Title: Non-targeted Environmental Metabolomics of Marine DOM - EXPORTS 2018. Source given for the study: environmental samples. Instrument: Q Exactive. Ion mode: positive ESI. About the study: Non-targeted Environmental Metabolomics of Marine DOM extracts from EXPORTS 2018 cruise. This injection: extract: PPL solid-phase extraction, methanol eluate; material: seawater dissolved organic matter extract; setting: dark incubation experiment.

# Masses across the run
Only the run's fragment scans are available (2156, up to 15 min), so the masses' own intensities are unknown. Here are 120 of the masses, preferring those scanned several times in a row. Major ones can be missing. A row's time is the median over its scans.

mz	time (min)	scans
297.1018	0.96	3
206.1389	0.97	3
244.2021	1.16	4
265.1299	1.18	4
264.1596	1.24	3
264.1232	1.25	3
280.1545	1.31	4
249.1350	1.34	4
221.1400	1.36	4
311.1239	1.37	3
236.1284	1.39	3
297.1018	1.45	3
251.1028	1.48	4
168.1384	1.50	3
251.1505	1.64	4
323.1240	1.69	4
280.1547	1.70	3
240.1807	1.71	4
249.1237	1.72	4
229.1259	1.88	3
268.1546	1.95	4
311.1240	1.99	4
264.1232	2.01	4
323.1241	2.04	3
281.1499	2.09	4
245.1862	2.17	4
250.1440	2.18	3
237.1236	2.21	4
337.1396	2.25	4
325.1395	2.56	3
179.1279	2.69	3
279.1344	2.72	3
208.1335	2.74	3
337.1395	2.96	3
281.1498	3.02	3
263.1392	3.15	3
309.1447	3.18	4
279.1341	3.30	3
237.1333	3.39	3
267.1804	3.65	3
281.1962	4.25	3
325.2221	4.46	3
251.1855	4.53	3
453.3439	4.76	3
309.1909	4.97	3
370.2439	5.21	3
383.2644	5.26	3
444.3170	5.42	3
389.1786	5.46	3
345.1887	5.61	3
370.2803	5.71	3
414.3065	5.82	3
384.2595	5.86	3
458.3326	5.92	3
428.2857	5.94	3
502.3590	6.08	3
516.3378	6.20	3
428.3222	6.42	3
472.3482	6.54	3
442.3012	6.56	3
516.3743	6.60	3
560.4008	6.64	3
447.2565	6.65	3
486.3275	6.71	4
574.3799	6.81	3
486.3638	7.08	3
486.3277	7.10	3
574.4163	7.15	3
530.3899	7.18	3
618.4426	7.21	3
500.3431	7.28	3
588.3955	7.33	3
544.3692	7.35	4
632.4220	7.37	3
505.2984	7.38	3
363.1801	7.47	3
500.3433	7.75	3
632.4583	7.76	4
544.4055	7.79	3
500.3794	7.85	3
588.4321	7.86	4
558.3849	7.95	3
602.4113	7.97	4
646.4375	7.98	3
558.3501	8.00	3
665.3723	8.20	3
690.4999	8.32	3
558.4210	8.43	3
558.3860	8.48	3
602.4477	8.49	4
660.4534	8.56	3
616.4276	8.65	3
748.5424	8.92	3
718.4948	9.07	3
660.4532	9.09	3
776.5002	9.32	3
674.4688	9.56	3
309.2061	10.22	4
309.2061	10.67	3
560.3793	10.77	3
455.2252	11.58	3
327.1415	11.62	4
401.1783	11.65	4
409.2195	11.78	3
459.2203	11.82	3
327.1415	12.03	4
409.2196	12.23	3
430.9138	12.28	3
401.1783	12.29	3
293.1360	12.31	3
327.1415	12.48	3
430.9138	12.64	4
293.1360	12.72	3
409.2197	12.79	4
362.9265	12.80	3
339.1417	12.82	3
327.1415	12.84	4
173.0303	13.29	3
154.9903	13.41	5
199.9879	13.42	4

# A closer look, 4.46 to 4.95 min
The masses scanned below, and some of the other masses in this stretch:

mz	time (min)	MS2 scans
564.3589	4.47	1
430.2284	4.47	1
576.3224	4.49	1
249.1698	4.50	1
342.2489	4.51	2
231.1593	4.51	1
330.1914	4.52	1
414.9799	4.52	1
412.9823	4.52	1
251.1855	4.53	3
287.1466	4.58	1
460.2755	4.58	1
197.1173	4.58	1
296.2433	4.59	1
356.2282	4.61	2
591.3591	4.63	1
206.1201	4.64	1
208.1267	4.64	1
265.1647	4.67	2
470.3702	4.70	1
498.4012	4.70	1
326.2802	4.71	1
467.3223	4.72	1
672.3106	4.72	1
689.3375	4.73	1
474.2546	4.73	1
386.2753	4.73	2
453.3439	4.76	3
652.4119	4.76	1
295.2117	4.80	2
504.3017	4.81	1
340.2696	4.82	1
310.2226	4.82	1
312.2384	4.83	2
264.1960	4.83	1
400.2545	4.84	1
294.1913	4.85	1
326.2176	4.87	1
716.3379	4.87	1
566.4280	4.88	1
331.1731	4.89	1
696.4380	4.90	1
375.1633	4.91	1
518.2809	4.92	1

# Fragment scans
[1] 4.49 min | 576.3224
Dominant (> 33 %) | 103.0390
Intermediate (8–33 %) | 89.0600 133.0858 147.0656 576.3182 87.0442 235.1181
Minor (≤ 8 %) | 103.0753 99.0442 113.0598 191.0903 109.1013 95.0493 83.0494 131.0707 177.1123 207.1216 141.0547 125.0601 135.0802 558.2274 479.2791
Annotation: C24H50NO14+; most likely C24H46O14 as [M+NH4]+. No structure assigned. Estimated probability 0.81. Likely class: Carboxylic acids and derivatives.
Ranked candidates for C24H46O14 [M+NH4]+:
  COC(=O)CCOCCOCCOCCOCCOCCOCCOCCOCCOCCOCC(=O)O (0.27)
  O=CCOCCOCCOCCOCCOCCOCCOCCOCCOCCOCCOCC(=O)O (0.14)
  CC(=O)OCCOCCOCCOCCOCCOCCOCCOCCOCCOCCOCC(=O)O (0.14)
  COC(=O)COCCOCCOCCOCCOCCOCCOCCOCCOCCOCC(=O)OC (0.04)
  not listed (0.41)
Peak formulas, by exact mass:
  83.0494 = C5H7O+
  87.0442 = C4H7O2+
  89.0600 = C4H9O2+
  95.0493 = C6H7O+
  99.0442 = C5H7O2+
  103.0390 = C4H7O3+
  103.0753 = C5H11O2+
  109.1013 = C8H13+
  113.0598 = C6H9O2+
  125.0601 = C7H9O2+
  131.0707 = C6H11O3+
  133.0858 = C6H13O3+
  135.0802 = C9H11O+
  141.0547 = C7H9O3+
  147.0656 = C6H11O4+
  177.1123 = C8H17O4+
  235.1181 = C10H19O6+
  576.3182 = C24H50NO14+ (precursor)

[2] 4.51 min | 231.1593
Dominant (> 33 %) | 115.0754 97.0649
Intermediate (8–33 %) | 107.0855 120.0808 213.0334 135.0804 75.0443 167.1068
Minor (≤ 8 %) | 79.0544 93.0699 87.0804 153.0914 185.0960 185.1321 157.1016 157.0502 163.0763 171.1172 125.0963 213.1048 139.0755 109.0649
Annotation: Ranked ion formulas (unconfirmed): C12H23O4+ 0.62. The first would be C12H22O4 as [M+H]+. Under C12H23O4+: assigned product ions: 167.1068 C10H15O2+, 153.0914 C9H13O2+, 135.0804 C9H11O+, 125.0963 C8H13O+, 115.0754 C6H11O2+, 109.0649 C7H9O+, 107.0855 C8H11+, 97.0649 C6H9O+, 93.0699 C7H9+, 87.0804 C5H11O+, 79.0544 C6H7+, 75.0443 C3H7O2+.

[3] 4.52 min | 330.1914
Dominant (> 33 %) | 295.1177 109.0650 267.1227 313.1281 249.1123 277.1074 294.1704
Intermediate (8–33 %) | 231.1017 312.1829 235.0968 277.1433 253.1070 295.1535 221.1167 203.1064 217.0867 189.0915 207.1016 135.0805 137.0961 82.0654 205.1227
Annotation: The ion is C16H28NO6+. Estimated probability 0.99.
Peak formulas, by exact mass:
  82.0654 = C5H8N+
  109.0650 = C7H9O+
  135.0805 = C9H11O+
  137.0961 = C9H13O+
  203.1064 = C13H15O2+
  205.1227 = C13H17O2+
  217.0867 = C13H13O3+
  221.1167 = C13H17O3+
  231.1017 = C14H15O3+
  235.0968 = C13H15O4+
  249.1123 = C14H17O4+
  253.1070 = C13H17O5+
  267.1227 = C14H19O5+
  277.1433 = C16H21O4+ (2 H2O + NH3 lost)
  294.1704 = C16H24NO4+ (2 H2O lost)
  295.1535 = C16H23O5+ (H2O + NH3 lost)

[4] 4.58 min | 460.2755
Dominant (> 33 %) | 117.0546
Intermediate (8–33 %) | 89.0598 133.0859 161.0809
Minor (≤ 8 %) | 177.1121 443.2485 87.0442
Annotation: [M+NH4]+ of C19H38O11, probably COC(=O)COCCOCCOCCOCCOCCOCCOCCOCCO. Estimated probability 0.74. Likely class: Carboxylic acids and derivatives.
Ranked candidates for C19H38O11 [M+NH4]+:
  COC(=O)COCCOCCOCCOCCOCCOCCOCCOCCO (0.74)
  O=C(O)CCOCCOCCOCCOCCOCCOCCOCCOCCO (0.05)
  not listed (0.21)
Peak formulas, by exact mass:
  89.0598 = C4H9O2+
  117.0546 = C5H9O3+
  133.0859 = C6H13O3+
  161.0809 = C7H13O4+
  177.1121 = C8H17O4+
  443.2485 = C19H39O11+ (NH3 lost)

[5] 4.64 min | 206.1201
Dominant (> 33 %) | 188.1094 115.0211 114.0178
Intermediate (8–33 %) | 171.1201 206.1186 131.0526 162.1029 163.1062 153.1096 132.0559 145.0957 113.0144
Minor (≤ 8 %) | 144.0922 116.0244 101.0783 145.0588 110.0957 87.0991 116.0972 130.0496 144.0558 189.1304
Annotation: Neutral losses: H2O to 188.1094.

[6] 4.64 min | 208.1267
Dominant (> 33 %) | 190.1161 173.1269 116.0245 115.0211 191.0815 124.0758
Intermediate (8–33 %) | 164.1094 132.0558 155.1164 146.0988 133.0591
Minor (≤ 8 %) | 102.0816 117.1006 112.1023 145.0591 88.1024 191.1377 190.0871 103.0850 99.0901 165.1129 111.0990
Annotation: Neutral losses: H2O to 190.1161.

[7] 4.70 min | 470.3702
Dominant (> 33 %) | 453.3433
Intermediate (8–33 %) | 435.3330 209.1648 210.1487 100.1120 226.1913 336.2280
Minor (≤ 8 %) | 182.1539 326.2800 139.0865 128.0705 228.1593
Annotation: Tentatively O=C1CCCCC(=O)NCCCCCCNC(=O)CCCCC(=O)NCCCCCCN1 (C24H44N4O4, [M+NH4]+). Estimated probability 0.68. Likely class: Lactams.
Ranked candidates for C24H44N4O4 [M+NH4]+:
  O=C1CCCCC(=O)NCCCCCCNC(=O)CCCCC(=O)NCCCCCCN1 (0.68)
  not listed (0.32)
Peak formulas, by exact mass:
  100.1120 = C6H14N+
  182.1539 = C11H20NO+
  209.1648 = C12H21N2O+
  210.1487 = C12H20NO2+
  226.1913 = C12H24N3O+
  326.2800 = C18H36N3O2+
  435.3330 = C24H43N4O3+ (H2O + NH3 lost)
  453.3433 = C24H45N4O4+ (NH3 lost)

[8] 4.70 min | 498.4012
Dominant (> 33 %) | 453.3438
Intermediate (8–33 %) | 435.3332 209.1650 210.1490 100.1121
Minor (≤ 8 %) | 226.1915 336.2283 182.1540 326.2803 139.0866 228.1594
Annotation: Neutral losses: C2H7N to 453.3438. Low-mass fragments fit 100.1121 C6H14N+.

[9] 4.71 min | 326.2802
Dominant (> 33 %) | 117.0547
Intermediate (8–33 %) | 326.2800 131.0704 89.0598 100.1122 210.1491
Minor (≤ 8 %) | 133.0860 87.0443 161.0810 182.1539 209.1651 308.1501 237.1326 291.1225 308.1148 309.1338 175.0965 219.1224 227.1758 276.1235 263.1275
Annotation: The ion is C18H36N3O2+. This scan alone may not settle the call.

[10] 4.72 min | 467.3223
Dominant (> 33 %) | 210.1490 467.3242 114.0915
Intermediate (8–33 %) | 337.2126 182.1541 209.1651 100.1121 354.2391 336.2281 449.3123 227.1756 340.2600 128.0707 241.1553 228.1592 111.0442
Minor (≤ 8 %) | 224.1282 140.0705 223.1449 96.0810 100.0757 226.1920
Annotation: C24H43N4O5+; most likely C24H42N4O5 as [M+H]+. No structure assigned. Estimated probability 0.82.
Peak formulas, by exact mass:
  96.0810 = C6H10N+
  100.1121 = C6H14N+
  111.0442 = C6H7O2+
  114.0915 = C6H12NO+
  128.0707 = C6H10NO2+
  140.0705 = C7H10NO2+
  182.1541 = C11H20NO+
  209.1651 = C12H21N2O+
  210.1490 = C12H20NO2+
  223.1449 = C12H19N2O2+
  224.1282 = C12H18NO3+
  227.1756 = C12H23N2O2+
  228.1592 = C12H22NO3+
  241.1553 = C12H21N2O3+
  336.2281 = C18H30N3O3+
  337.2126 = C18H29N2O4+
  340.2600 = C18H34N3O3+
  354.2391 = C18H32N3O4+
  449.3123 = C24H41N4O4+ (H2O lost)
  467.3242 = C24H43N4O5+ (precursor)

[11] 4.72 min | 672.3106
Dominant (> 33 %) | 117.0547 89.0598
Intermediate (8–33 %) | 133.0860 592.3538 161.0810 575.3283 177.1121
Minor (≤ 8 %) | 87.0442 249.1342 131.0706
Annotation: Neutral losses: SO3 to 592.3538. Low-mass fragments fit 161.0810 C7H13O4+, 133.0860 C6H13O3+, 117.0547 C5H9O3+, 89.0598 C4H9O2+. Possible markers: 133.0860 (polyethylene glycol unit), 89.0598 (polyethylene glycol unit). Ranked ion formulas (unconfirmed): C25H54NO17S+ 0.10.

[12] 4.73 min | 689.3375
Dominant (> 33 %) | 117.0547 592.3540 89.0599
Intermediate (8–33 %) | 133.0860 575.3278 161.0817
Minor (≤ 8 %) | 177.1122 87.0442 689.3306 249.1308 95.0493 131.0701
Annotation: Low-mass fragments fit 133.0860 C6H13O3+, 117.0547 C5H9O3+, 89.0599 C4H9O2+, 87.0442 C4H7O2+. Possible markers: 133.0860 (polyethylene glycol unit), 89.0599 (polyethylene glycol unit).

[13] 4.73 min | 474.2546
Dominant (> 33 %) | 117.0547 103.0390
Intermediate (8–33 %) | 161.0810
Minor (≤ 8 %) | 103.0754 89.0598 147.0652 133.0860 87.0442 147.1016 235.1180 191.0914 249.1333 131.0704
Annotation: [M+NH4]+ of C19H36O12, probably COC(=O)COCCOCCOCCOCCOCCOCCOCCOCC(=O)O. Estimated probability 0.72. Likely class: Carboxylic acids and derivatives.
Ranked candidates for C19H36O12 [M+NH4]+:
  COC(=O)COCCOCCOCCOCCOCCOCCOCCOCC(=O)O (0.72)
  not listed (0.28)
Peak formulas, by exact mass:
  87.0442 = C4H7O2+
  89.0598 = C4H9O2+
  103.0390 = C4H7O3+
  103.0754 = C5H11O2+
  117.0547 = C5H9O3+
  133.0860 = C6H13O3+
  147.0652 = C6H11O4+
  161.0810 = C7H13O4+

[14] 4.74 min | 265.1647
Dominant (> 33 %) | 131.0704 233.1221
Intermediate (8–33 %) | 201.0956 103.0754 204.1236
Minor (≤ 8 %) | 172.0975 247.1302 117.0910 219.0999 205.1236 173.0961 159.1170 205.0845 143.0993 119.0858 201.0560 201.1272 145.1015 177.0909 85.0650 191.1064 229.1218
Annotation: Best ion formula, uncertain: C12H25O6+. This scan alone may not settle the call.

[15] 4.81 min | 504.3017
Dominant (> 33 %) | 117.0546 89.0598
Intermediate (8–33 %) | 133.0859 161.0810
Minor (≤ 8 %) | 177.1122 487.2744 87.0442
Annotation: [M+NH4]+ of C21H42O12, probably COC(=O)COCCOCCOCCOCCOCCOCCOCCOCCOCCO. Estimated probability 0.79. Likely class: Carboxylic acids and derivatives.
Ranked candidates for C21H42O12 [M+NH4]+:
  COC(=O)COCCOCCOCCOCCOCCOCCOCCOCCOCCO (0.79)
  not listed (0.21)
Peak formulas, by exact mass:
  89.0598 = C4H9O2+
  117.0546 = C5H9O3+
  133.0859 = C6H13O3+
  161.0810 = C7H13O4+
  177.1122 = C8H17O4+

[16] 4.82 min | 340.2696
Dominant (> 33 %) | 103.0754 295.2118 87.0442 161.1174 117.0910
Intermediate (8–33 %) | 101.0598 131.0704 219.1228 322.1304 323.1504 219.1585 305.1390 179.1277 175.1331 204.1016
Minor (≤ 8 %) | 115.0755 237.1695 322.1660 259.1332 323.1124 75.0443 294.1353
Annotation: Best ion formula, uncertain: C16H38NO6+. Estimated probability 0.53.
Peak formulas, by exact mass:
  75.0443 = C3H7O2+
  87.0442 = C4H7O2+
  101.0598 = C5H9O2+
  103.0754 = C5H11O2+
  115.0755 = C6H11O2+
  117.0910 = C6H13O2+
  131.0704 = C6H11O3+
  161.1174 = C8H17O3+
  175.1331 = C9H19O3+
  179.1277 = C8H19O4+
  237.1695 = C11H25O5+
  295.2118 = C14H31O6+ (C2H7N lost)

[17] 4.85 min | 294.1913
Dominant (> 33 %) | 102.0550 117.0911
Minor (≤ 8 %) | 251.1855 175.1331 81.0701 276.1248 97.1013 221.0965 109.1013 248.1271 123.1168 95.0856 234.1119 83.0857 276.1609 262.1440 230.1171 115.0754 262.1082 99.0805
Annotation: Best ion formula, uncertain: C13H28NO6+. This spectrum alone may not be enough to confirm it. Estimated probability 0.54.
Peak formulas, by exact mass:
  81.0701 = C6H9+
  97.1013 = C7H13+
  117.0911 = C6H13O2+
  175.1331 = C9H19O3+
  251.1855 = C12H27O5+ (HNCO lost)

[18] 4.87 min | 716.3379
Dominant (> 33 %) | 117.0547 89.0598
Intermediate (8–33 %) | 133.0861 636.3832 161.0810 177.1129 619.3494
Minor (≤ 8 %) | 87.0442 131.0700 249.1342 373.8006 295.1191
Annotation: Low-mass fragments fit 161.0810 C7H13O4+, 133.0861 C6H13O3+, 117.0547 C5H9O3+, 89.0598 C4H9O2+, 87.0442 C4H7O2+. Possible markers: 133.0861 (polyethylene glycol unit), 89.0598 (polyethylene glycol unit).

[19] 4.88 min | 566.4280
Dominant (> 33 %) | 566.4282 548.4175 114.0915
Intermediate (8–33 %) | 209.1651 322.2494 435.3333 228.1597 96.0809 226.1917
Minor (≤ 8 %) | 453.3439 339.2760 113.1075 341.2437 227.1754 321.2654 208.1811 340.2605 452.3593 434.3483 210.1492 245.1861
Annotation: Tentatively O=C1CCCCCNC(=O)CCCCCNC(=O)CCCCCNC(=O)CCCCCNC(=O)CCCCCN1 (C30H55N5O5, [M+H]+). Estimated probability 0.58.
Ranked candidates for C30H55N5O5 [M+H]+:
  O=C1CCCCCNC(=O)CCCCCNC(=O)CCCCCNC(=O)CCCCCNC(=O)CCCCCN1 (0.58)
  not listed (0.42)
Peak formulas, by exact mass:
  96.0809 = C6H10N+
  113.1075 = C6H13N2+
  114.0915 = C6H12NO+
  208.1811 = C12H22N3+
  209.1651 = C12H21N2O+
  226.1917 = C12H24N3O+
  227.1754 = C12H23N2O2+
  228.1597 = C12H22NO3+
  321.2654 = C18H33N4O+
  322.2494 = C18H32N3O2+
  339.2760 = C18H35N4O2+
  340.2605 = C18H34N3O3+
  341.2437 = C18H33N2O4+
  435.3333 = C24H43N4O3+
  452.3593 = C24H46N5O3+
  453.3439 = C24H45N4O4+
  548.4175 = C30H54N5O4+ (H2O lost)
  566.4282 = C30H56N5O5+ (precursor)

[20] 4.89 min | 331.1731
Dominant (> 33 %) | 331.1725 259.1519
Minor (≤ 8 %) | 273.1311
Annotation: Best ion formula, uncertain: C14H28NaO7+. Estimated probability 0.66.
Peak formulas, by exact mass:
  259.1519 = C11H24NaO5+ (C3H4O2 lost)
  331.1725 = C14H28NaO7+ (precursor)

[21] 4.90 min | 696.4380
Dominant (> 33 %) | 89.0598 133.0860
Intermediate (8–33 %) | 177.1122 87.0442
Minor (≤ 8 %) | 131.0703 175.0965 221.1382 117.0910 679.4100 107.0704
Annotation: [M+NH4]+ of C30H62O16, probably HO-PEG15-OH, OCCOCCOCCOCCOCCOCCOCCOCCOCCOCCOCCOCCOCCOCCOCCO. Estimated probability 0.89. Likely class: Organooxygen compounds.
Ranked candidates for C30H62O16 [M+NH4]+:
  HO-PEG15-OH, OCCOCCOCCOCCOCCOCCOCCOCCOCCOCCOCCOCCOCCOCCOCCO (0.89)
  not listed (0.11)
Peak formulas, by exact mass:
  87.0442 = C4H7O2+
  89.0598 = C4H9O2+
  131.0703 = C6H11O3+
  133.0860 = C6H13O3+
  177.1122 = C8H17O4+

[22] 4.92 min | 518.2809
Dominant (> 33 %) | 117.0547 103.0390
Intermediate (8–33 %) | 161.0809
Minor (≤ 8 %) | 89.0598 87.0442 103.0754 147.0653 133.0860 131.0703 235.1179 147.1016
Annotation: Tentatively COC(=O)COCCOCCOCCOCCOCCOCCOCCOCCOCC(=O)O (C21H40O13, [M+NH4]+). Estimated probability 0.67. Likely class: Carboxylic acids and derivatives.
Ranked candidates for C21H40O13 [M+NH4]+:
  COC(=O)COCCOCCOCCOCCOCCOCCOCCOCCOCC(=O)O (0.67)
  not listed (0.33)
Peak formulas, by exact mass:
  87.0442 = C4H7O2+
  89.0598 = C4H9O2+
  103.0390 = C4H7O3+
  103.0754 = C5H11O2+
  117.0547 = C5H9O3+
  133.0860 = C6H13O3+
  147.0653 = C6H11O4+
  161.0809 = C7H13O4+

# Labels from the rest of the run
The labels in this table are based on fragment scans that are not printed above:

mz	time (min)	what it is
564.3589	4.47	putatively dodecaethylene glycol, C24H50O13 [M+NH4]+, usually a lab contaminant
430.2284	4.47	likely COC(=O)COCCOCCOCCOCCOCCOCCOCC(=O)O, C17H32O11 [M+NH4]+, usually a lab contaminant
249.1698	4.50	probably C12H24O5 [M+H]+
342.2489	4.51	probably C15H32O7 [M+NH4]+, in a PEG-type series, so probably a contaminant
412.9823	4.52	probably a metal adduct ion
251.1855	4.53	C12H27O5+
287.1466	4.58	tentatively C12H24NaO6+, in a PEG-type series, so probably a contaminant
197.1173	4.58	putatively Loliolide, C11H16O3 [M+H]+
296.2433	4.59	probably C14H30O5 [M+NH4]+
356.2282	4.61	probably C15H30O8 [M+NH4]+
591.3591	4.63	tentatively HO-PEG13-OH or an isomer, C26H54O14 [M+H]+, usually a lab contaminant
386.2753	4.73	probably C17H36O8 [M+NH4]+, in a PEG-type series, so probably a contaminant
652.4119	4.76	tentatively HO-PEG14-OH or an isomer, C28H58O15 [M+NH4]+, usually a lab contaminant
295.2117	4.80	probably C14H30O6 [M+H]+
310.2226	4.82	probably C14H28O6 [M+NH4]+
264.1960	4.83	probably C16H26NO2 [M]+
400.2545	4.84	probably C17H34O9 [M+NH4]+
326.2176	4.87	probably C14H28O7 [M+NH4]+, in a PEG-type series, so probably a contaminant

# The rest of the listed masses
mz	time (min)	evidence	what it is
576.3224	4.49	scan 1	probably C24H46O14 [M+NH4]+
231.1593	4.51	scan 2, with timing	probably [M+H-H2O]+ of the molecule that gives 249.1698 (C12H24O5)
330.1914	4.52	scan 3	C16H28NO6+
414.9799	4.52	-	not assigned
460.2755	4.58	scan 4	likely COC(=O)COCCOCCOCCOCCOCCOCCOCCOCCO, C19H38O11 [M+NH4]+, usually a lab contaminant
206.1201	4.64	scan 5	not assigned
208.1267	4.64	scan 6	not assigned
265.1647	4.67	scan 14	tentatively C12H25O6+
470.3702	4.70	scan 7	tentatively O=C1CCCCC(=O)NCCCCCCNC(=O)CCCCC(=O)NCCCCCCN1, C24H44N4O4 [M+NH4]+, usually a lab contaminant
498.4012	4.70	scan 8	not assigned
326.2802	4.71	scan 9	probably C18H36N3O2+
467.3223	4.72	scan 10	probably C24H42N4O5 [M+H]+
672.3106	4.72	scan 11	not assigned
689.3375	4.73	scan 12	not assigned
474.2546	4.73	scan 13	likely COC(=O)COCCOCCOCCOCCOCCOCCOCCOCC(=O)O, C19H36O12 [M+NH4]+, usually a lab contaminant
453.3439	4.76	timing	probably [M+H]+ of the molecule that gives 470.3702 (tentatively O=C1CCCCC(=O)NCCCCCCNC(=O)CCCCC(=O)NCCCCCCN1), usually a lab contaminant
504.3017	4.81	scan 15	likely COC(=O)COCCOCCOCCOCCOCCOCCOCCOCCOCCO, C21H42O12 [M+NH4]+, usually a lab contaminant
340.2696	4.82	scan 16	tentatively C16H38NO6+
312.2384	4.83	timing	probably [M+NH4]+ of the molecule that gives 295.2117 (C14H30O6)
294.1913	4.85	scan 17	tentatively C13H28NO6+
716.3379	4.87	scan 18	not assigned
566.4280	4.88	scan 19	tentatively O=C1CCCCCNC(=O)CCCCCNC(=O)CCCCCNC(=O)CCCCCNC(=O)CCCCCN1, C30H55N5O5 [M+H]+, usually a lab contaminant
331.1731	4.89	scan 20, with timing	probably [M+Na]+ of the molecule that gives 326.2176 (C14H28O7), in a PEG-type series, so probably a contaminant
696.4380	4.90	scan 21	likely HO-PEG15-OH, C30H62O16 [M+NH4]+, usually a lab contaminant
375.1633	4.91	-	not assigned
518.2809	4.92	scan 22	tentatively COC(=O)COCCOCCOCCOCCOCCOCCOCCOCCOCC(=O)O, C21H40O13 [M+NH4]+, usually a lab contaminant

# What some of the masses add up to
- At 4.50 min, 2 masses probably come from one molecule, C12H24O5: 249.1698 [M+H]+ and 231.1593 [M+H-H2O]+.
- At 4.70 min, 2 masses probably come from one molecule, tentatively O=C1CCCCC(=O)NCCCCCCNC(=O)CCCCC(=O)NCCCCCCN1 (C24H44N4O4), usually a lab contaminant: 470.3702 [M+NH4]+ and 453.3439 [M+H]+.
- At 4.80 min, 2 masses probably come from one molecule, C14H30O6: 295.2117 [M+H]+ and 312.2384 [M+NH4]+.
- At 4.87 min, 2 masses probably come from one molecule, C14H28O7, in a PEG-type series, so probably a contaminant: 326.2176 [M+NH4]+ and 331.1731 [M+Na]+.